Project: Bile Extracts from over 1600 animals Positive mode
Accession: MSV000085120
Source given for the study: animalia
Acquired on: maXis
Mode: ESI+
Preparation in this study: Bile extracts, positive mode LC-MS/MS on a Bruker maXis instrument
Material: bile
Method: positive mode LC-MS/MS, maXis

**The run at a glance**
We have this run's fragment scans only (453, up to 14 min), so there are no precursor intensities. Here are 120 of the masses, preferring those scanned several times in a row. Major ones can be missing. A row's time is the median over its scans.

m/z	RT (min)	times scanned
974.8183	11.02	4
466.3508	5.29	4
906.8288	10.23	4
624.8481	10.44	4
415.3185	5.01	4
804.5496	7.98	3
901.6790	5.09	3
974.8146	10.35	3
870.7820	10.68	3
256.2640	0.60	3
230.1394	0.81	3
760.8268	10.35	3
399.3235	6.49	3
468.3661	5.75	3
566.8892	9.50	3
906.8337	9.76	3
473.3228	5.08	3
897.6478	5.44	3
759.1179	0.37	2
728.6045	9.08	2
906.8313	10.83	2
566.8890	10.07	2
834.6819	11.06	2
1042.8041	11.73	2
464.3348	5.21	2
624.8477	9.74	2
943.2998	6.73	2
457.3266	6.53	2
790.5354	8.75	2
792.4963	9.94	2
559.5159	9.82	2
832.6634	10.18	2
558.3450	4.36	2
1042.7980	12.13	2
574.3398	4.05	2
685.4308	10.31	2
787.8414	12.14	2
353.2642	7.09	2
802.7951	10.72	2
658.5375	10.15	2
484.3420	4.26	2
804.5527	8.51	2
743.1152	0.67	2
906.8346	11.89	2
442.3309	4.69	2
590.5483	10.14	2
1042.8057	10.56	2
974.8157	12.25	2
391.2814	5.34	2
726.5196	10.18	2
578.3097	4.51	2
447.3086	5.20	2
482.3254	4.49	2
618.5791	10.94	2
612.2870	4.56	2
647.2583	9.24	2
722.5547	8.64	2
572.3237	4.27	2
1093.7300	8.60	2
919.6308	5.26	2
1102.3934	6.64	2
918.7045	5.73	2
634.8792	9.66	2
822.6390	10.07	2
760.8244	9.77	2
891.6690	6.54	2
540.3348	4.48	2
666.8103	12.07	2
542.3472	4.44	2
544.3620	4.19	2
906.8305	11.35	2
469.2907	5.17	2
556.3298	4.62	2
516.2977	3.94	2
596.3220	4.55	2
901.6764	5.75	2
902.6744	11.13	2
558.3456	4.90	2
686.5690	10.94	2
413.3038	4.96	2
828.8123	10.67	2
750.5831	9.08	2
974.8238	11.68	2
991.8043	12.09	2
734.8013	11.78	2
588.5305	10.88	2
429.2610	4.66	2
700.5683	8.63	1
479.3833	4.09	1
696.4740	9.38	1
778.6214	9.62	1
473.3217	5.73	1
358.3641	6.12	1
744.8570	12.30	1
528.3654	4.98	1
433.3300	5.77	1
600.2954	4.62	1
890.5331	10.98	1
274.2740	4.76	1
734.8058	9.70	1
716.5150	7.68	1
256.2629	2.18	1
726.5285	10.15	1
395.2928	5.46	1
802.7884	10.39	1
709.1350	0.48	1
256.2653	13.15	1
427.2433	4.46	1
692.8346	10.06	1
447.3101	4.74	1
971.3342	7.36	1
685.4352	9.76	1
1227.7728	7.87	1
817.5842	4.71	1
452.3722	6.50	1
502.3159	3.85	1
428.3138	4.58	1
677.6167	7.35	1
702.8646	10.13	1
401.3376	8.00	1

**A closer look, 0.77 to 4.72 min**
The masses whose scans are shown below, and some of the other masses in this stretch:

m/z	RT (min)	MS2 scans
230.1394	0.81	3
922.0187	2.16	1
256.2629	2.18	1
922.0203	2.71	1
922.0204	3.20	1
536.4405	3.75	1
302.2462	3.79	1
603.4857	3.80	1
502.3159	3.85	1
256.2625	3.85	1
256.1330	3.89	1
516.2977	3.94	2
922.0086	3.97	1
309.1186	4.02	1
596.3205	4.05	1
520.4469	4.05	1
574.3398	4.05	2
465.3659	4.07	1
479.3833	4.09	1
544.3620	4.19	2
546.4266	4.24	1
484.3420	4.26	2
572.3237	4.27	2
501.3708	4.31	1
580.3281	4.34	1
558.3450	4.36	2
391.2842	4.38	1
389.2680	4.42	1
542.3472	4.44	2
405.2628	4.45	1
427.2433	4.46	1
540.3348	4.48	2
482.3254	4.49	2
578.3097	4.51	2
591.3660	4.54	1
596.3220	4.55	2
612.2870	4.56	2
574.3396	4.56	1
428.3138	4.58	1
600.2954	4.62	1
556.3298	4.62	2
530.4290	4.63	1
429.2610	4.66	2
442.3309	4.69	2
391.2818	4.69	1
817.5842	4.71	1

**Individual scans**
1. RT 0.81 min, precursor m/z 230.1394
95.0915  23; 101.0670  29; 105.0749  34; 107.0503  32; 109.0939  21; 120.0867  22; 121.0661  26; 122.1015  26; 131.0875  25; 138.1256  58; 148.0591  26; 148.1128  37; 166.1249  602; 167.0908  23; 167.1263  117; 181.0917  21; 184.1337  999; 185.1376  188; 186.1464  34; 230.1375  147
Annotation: Ion formula probably C12H16N5+. May be an in-source fragment.

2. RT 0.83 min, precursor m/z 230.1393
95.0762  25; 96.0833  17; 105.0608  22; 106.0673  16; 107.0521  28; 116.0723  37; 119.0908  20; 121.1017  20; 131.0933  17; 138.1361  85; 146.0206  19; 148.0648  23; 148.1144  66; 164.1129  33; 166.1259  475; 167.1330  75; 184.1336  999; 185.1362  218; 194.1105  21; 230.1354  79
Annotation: Ion formula probably C12H16N5+. May be an in-source fragment.

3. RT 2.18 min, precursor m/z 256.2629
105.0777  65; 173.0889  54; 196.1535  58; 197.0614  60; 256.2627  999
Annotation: Ion formula probably C16H34NO+.

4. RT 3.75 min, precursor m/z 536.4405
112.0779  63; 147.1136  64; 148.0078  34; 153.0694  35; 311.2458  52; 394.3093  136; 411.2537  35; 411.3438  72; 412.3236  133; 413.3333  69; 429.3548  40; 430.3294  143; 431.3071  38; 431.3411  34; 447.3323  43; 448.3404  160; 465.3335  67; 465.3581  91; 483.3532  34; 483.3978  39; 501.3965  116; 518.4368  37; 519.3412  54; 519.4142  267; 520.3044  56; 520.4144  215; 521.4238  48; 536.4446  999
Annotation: Precursor loses NH3 to 519.4142. Ranked ion formulas (unconfirmed): C31H58N3O4+ 0.46. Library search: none.

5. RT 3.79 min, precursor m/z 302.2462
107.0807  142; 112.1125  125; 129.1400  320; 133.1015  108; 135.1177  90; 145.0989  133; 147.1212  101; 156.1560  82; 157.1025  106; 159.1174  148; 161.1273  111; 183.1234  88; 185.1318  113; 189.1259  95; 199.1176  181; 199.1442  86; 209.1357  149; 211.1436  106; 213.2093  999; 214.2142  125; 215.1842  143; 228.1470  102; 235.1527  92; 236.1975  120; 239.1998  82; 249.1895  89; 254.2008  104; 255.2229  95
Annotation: Ion formula probably C20H32NO+. Some main peaks are unassigned, so the spectrum may be mixed.

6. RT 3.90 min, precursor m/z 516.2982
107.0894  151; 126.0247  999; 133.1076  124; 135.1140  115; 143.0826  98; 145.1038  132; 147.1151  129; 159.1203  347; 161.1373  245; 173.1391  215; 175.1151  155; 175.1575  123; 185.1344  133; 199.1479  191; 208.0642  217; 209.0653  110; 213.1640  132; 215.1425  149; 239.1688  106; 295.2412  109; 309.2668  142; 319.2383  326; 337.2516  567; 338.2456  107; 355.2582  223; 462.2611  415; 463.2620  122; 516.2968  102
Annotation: Ion formula C26H46NO7S+; adduct and structure open. Class: Steroids and steroid derivatives.
Peak formulas, by exact mass:
- 145.1038 = C8H17S+
- 147.1151 = C11H15+
- 159.1203 = C9H19S+
- 175.1151 = C9H19OS+
- 185.1344 = C11H21S+
- 199.1479 = C15H19+
- 208.0642 = C7H14NO4S+
- 209.0653 = C7H13O7+
- 213.1640 = C16H21+
- 215.1425 = C15H19O+
- 337.2516 = C24H33O+
- 338.2456 = C23H32NO+
- 516.2968 = precursor

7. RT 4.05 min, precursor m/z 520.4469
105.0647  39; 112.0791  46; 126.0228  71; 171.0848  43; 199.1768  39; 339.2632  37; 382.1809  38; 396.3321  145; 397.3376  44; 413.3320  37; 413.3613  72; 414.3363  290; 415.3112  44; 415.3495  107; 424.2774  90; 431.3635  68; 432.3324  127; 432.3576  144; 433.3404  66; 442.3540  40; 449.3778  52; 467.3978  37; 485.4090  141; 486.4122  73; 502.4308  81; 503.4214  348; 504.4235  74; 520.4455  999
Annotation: Ion formula probably C31H58N3O3+.
Peak formulas, by exact mass:
- 105.0647 = C3H9N2O2+
- 339.2632 = C19H35N2O3+
- 431.3635 = C27H47N2O2+
- 432.3576 = C26H46N3O2+
- 433.3404 = C26H45N2O3+
- 467.3978 = C31H51N2O+
- 485.4090 = C31H53N2O2+
- 503.4214 = C31H55N2O3+
- 520.4455 = precursor

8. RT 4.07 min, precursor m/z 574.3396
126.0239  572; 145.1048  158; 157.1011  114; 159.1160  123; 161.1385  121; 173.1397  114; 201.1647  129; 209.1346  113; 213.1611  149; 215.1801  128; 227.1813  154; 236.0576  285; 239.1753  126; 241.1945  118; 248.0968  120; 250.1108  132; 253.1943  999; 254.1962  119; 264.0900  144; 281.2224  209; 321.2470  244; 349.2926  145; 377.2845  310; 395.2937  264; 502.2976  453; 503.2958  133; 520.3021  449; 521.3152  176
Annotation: [M+H]+ of C29H51NO8S: CC(CCC(O)C(C)C(=O)NCCS(=O)(=O)O)C1CCC2C3C(O)CC4CC(O)CCC4(C)C3CC(O)C12C, or an isomer much like it.
Peak formulas, by exact mass:
- 145.1048 = C8H17S+
- 157.1011 = C12H13+
- 159.1160 = C12H15+
- 201.1647 = C15H21+
- 209.1346 = C13H21S+
- 215.1801 = C16H23+
- 236.0576 = C8H14NO5S+
- 241.1945 = C18H25+
- 248.0968 = C10H18NO4S+
- 250.1108 = C10H20NO4S+
- 253.1943 = C19H25+
- 264.0900 = C10H18NO5S+
- 321.2470 = C17H37O3S+
- 502.2976 = C29H44NO4S+
- 521.3152 = C26H49O8S+
Possible structures for C29H51NO8S [M+H]+ (probability):
- CC(CCC(O)C(C)C(=O)NCCS(=O)(=O)O)C1CCC2C3C(O)CC4CC(O)CCC4(C)C3CC(O)C12C 0.29
- other 0.71

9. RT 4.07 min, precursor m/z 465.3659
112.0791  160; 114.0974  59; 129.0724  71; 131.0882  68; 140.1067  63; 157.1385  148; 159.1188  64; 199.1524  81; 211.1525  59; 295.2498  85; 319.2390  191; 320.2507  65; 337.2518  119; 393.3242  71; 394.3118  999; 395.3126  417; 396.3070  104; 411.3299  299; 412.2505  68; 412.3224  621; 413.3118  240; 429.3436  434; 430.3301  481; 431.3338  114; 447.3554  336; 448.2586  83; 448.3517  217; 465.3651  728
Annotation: Likely 1,3-diaminopropane-CA, CC(CCC(=O)NCCCN)C1CCC2C3C(O)CC4CC(O)CCC4(C)C3CC(O)C12C or a close isomer (C27H48N2O4, [M+H]+). Class: Steroids and steroid derivatives.
Peak formulas, by exact mass:
- 140.1067 = C8H14NO+
- 337.2518 = C24H33O+
- 393.3242 = C27H41N2+
- 394.3118 = C27H40NO+
- 396.3070 = C23H42NO4+
- 412.3224 = C27H42NO2+
- 413.3118 = C26H41N2O2+
- 429.3436 = C27H45N2O2+
- 430.3301 = C27H44NO3+
- 447.3554 = C27H47N2O3+
- 465.3651 = precursor
Possible structures for C27H48N2O4 [M+H]+ (probability):
- 1,3-diaminopropane-CA, CC(CCC(=O)NCCCN)C1CCC2C3C(O)CC4CC(O)CCC4(C)C3CC(O)C12C 0.34
- CC(CCC(=O)NCCCN)C1CCC2C3C(O)C(O)C4CC(O)CCC4(C)C3CCC12C (in silico) 0.03
- other 0.63

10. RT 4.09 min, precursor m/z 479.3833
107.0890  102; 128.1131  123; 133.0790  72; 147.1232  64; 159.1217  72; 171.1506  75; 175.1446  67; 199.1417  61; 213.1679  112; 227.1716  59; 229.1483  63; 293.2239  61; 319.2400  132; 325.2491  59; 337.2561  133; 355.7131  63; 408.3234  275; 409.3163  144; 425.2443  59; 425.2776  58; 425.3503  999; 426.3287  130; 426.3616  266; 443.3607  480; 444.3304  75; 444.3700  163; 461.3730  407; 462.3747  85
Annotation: Likely Putrescine-CA, CC(CCC(=O)NCCCCN)C1CCC2C3C(O)CC4CC(O)CCC4(C)C3CC(O)C12C or a close isomer (C28H50N2O4, [M+H]+).
Peak formulas, by exact mass:
- 171.1506 = C9H19N2O+
- 175.1446 = C8H19N2O2+
- 293.2239 = C17H29N2O2+
- 319.2400 = C19H31N2O2+
- 325.2491 = C18H33N2O3+
- 408.3234 = C28H42NO+
- 425.3503 = C28H45N2O+
- 443.3607 = C28H47N2O2+
- 461.3730 = C28H49N2O3+
Possible structures for C28H50N2O4 [M+H]+ (probability):
- Putrescine-CA, CC(CCC(=O)NCCCCN)C1CCC2C3C(O)CC4CC(O)CCC4(C)C3CC(O)C12C 0.45
- CC(CCC(=O)NCCCCN)C1CCC2C3C(O)C(O)C4CC(O)CCC4(C)C3CCC12C (in silico) 0.03
- other 0.52

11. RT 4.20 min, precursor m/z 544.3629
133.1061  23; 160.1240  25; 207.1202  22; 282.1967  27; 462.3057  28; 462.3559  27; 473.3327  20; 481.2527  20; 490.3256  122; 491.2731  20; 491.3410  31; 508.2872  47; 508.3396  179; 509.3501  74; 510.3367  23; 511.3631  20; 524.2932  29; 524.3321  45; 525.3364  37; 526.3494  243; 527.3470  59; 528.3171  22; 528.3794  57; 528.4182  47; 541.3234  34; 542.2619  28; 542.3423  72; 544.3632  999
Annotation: Precursor loses H2O to 526.3494, 2 H2O to 508.3396. Ranked ion formulas (unconfirmed): C32H50NO6+ 0.86. Under C32H50NO6+: assigned product ions: 526.3494 C32H48NO5+, 508.3396 C32H46NO4+, 462.3559 C28H48NO4+. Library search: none.

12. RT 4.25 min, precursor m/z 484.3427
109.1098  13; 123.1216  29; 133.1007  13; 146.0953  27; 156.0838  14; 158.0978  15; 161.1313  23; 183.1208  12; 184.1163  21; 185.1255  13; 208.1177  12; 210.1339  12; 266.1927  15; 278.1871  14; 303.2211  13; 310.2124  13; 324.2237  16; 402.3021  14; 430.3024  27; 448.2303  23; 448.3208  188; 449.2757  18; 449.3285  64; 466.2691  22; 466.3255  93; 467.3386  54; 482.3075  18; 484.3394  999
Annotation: Ion formula probably C28H47NNaO4+. Another ion of the same compound would help confirm this.
Peak formulas, by exact mass:
- 133.1007 = C10H13+
- 278.1871 = C18H25NNa+
- 310.2124 = C19H29NNaO+
- 402.3021 = C25H40NO3+
- 466.3255 = C28H45NNaO3+
- 484.3394 = precursor

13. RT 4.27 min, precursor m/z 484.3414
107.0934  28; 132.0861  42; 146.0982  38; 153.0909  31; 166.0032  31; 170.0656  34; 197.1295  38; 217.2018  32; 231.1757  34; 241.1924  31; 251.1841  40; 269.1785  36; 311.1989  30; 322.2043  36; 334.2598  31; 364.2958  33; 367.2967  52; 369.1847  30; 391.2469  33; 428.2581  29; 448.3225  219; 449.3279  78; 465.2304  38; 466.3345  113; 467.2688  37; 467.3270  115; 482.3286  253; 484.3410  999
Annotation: Ion formula probably C28H47NNaO4+. Another ion of the same compound would help confirm this.

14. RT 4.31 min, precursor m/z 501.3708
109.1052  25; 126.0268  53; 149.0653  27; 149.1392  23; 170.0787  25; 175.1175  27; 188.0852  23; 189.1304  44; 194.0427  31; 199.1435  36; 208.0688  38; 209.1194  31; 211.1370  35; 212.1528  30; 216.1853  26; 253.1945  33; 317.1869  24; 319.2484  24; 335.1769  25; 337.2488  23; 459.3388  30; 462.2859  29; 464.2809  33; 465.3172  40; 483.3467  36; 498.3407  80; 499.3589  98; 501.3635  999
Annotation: Low-mass fragments fit 149.1392 C5H17N4O+. Formula: undetermined. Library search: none.

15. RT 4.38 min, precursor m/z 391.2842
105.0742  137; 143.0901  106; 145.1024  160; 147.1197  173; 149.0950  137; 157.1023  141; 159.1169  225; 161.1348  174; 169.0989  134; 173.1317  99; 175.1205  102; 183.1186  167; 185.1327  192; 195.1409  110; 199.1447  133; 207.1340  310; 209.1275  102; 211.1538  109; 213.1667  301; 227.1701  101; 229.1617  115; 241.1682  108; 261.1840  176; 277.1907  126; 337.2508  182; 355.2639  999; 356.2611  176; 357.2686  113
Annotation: Ion formula C24H39O4+; adduct and structure open. Some main peaks are unassigned, so the spectrum may be mixed.

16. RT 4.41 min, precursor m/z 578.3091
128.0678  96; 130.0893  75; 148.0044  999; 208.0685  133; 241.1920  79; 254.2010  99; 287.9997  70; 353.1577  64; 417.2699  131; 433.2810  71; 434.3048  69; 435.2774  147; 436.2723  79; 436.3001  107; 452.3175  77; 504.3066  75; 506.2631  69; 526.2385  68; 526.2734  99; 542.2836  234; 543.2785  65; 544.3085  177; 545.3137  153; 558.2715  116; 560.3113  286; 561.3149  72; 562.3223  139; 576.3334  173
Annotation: Ion formula probably C29H49NNaO7S+.
Peak formulas, by exact mass:
- 128.0678 = C4H11NNaO2+
- 148.0044 = C2H7NNaO3S+

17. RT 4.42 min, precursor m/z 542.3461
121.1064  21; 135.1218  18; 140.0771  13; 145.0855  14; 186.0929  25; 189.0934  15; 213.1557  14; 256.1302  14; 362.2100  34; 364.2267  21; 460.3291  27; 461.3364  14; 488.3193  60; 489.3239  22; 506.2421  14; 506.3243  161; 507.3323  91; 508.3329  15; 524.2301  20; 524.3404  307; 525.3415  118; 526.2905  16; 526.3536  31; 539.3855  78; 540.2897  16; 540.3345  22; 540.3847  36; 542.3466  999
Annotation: Ion formula probably C32H48NO6+.
Peak formulas, by exact mass:
- 145.0855 = C7H13O3+
- 364.2267 = C24H30NO2+
- 488.3193 = C32H42NO3+
- 506.3243 = C32H44NO4+
- 524.3404 = C32H46NO5+
- 542.3466 = precursor

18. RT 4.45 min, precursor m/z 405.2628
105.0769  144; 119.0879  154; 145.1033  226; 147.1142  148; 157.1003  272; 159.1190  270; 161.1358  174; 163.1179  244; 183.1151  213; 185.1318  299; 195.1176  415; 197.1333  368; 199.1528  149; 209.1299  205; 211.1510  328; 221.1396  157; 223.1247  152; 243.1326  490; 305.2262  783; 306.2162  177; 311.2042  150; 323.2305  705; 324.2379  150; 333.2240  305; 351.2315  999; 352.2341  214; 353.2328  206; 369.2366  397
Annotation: Likely 3a-7,12-diketo-cholanic-acid, CC(CCC(=O)O)C1CCC2C3C(=O)CC4CC(O)CCC4(C)C3CC(=O)C12C or a close isomer (C24H36O5, [M+H]+).

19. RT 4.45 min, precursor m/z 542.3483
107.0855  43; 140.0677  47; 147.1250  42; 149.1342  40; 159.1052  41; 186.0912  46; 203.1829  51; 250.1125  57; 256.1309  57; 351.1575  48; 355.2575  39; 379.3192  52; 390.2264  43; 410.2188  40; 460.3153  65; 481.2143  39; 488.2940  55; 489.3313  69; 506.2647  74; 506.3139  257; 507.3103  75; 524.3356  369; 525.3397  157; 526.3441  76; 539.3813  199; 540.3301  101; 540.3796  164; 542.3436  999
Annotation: Precursor loses H2O to 524.3356, H2O + NH3 to 507.3103. Low-mass fragments fit 147.1250 C5H15N4O+, 107.0855 C8H11+. Formula: undetermined. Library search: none.

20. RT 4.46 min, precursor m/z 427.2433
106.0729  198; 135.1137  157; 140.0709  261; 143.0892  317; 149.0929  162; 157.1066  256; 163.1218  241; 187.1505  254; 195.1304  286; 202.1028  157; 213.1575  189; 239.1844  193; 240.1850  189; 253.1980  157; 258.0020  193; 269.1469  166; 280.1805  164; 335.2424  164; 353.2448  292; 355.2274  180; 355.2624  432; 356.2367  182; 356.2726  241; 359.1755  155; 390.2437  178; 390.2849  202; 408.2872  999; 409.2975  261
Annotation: Appears at about the same time as scan 18, and together they fit one molecule, C24H36O5, as [M+H]+ there and [M+Na]+ here. So this ion is probably C24H36NaO5+.

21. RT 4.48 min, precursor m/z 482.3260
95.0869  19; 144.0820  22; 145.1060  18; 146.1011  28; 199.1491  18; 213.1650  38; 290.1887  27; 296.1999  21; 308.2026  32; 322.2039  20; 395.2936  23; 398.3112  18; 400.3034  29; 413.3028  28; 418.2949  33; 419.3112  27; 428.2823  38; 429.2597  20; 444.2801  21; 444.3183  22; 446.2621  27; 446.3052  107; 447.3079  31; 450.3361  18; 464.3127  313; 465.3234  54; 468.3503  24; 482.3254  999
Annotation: Precursor loses 2 H2O to 446.3052. Low-mass fragments fit 95.0869 C7H11+. Formula: undetermined. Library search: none.

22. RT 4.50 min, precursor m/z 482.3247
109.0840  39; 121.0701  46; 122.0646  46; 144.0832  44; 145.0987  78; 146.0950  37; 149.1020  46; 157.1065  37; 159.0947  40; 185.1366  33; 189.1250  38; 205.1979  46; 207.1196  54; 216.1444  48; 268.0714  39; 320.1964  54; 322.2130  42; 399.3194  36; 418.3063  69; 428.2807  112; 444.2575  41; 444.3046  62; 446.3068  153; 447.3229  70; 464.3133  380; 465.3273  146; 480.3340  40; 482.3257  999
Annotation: Precursor loses H2O to 464.3133, 2 H2O to 446.3068, CH2O2 + H2O to 418.3063. Formula: undetermined. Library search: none.

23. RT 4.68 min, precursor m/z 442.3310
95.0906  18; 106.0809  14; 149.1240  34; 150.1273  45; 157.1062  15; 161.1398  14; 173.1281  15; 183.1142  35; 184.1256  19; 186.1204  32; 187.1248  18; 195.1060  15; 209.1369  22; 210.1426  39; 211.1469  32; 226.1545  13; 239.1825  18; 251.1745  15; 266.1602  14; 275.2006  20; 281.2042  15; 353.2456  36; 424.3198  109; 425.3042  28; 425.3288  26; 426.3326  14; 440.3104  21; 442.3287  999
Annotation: Ion formula probably C28H44NO3+.

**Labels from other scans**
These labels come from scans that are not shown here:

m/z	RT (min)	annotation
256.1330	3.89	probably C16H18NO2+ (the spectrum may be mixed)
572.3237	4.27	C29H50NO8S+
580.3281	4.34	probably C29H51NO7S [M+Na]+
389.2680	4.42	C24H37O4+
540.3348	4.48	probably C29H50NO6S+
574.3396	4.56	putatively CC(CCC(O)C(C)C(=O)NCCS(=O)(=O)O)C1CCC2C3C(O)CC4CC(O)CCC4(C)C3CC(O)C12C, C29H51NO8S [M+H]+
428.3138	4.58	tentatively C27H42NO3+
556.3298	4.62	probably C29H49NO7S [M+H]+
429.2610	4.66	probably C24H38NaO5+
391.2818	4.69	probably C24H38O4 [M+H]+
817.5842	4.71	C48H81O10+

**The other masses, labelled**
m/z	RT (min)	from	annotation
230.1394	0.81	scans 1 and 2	tentatively C12H16N5+
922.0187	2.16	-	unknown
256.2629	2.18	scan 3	tentatively C16H34NO+
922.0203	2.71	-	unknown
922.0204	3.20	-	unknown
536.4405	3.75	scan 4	unknown
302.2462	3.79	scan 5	tentatively C20H32NO+ (the spectrum may be mixed)
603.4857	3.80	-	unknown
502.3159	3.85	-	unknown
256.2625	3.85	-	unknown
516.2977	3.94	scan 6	C26H46NO7S+
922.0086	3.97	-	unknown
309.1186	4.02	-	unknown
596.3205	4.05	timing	probably [M+Na]+ of the molecule that gives 574.3398 (C29H51NO8S)
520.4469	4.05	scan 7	tentatively C31H58N3O3+
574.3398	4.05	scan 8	CC(CCC(O)C(C)C(=O)NCCS(=O)(=O)O)C1CCC2C3C(O)CC4CC(O)CCC4(C)C3CC(O)C12C or an isomer, C29H51NO8S [M+H]+
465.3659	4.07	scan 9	likely 1,3-diaminopropane-CA or an isomer, C27H48N2O4 [M+H]+
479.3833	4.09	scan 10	likely Putrescine-CA or an isomer, C28H50N2O4 [M+H]+
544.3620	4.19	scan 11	unknown
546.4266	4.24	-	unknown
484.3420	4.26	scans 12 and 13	tentatively C28H47NNaO4+
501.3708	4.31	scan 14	unknown
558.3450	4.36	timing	probably [M+H]+ of the molecule that gives 580.3281 (C29H51NO7S)
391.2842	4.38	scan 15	probably C24H39O4+ (the spectrum may be mixed)
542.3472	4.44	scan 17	tentatively C32H48NO6+
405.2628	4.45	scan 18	likely 3a-7,12-diketo-cholanic-acid or an isomer, C24H36O5 [M+H]+
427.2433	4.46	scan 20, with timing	probably [M+Na]+ of the molecule that gives 405.2628 (likely 3a-7,12-diketo-cholanic-acid or an isomer)
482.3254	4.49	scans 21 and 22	unknown
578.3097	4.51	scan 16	tentatively C29H49NNaO7S+
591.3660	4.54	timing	probably [M+NH4]+ of the molecule that gives 574.3396 (C29H51NO8S)
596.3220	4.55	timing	probably [M+Na]+ of the molecule that gives 574.3396 (C29H51NO8S)
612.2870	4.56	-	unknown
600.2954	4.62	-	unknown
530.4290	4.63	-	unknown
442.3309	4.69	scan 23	tentatively C28H44NO3+

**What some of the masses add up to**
- At 4.05 min, 2 masses probably come from one molecule, CC(CCC(O)C(C)C(=O)NCCS(=O)(=O)O)C1CCC2C3C(O)CC4CC(O)CCC4(C)C3CC(O)C12C or an isomer (C29H51NO8S): 574.3398 [M+H]+ and 596.3205 [M+Na]+.
- At 4.34 min, 2 masses probably come from one molecule, C29H51NO7S: 580.3281 [M+Na]+ and 558.3450 [M+H]+.
- At 4.45 min, 2 masses probably come from one molecule, likely 3a-7,12-diketo-cholanic-acid or an isomer (C24H36O5): 405.2628 [M+H]+ and 427.2433 [M+Na]+.
- At 4.56 min, 3 masses probably come from one molecule, putatively CC(CCC(O)C(C)C(=O)NCCS(=O)(=O)O)C1CCC2C3C(O)CC4CC(O)CCC4(C)C3CC(O)C12C (C29H51NO8S): 574.3396 [M+H]+, 596.3220 [M+Na]+ and 591.3660 [M+NH4]+.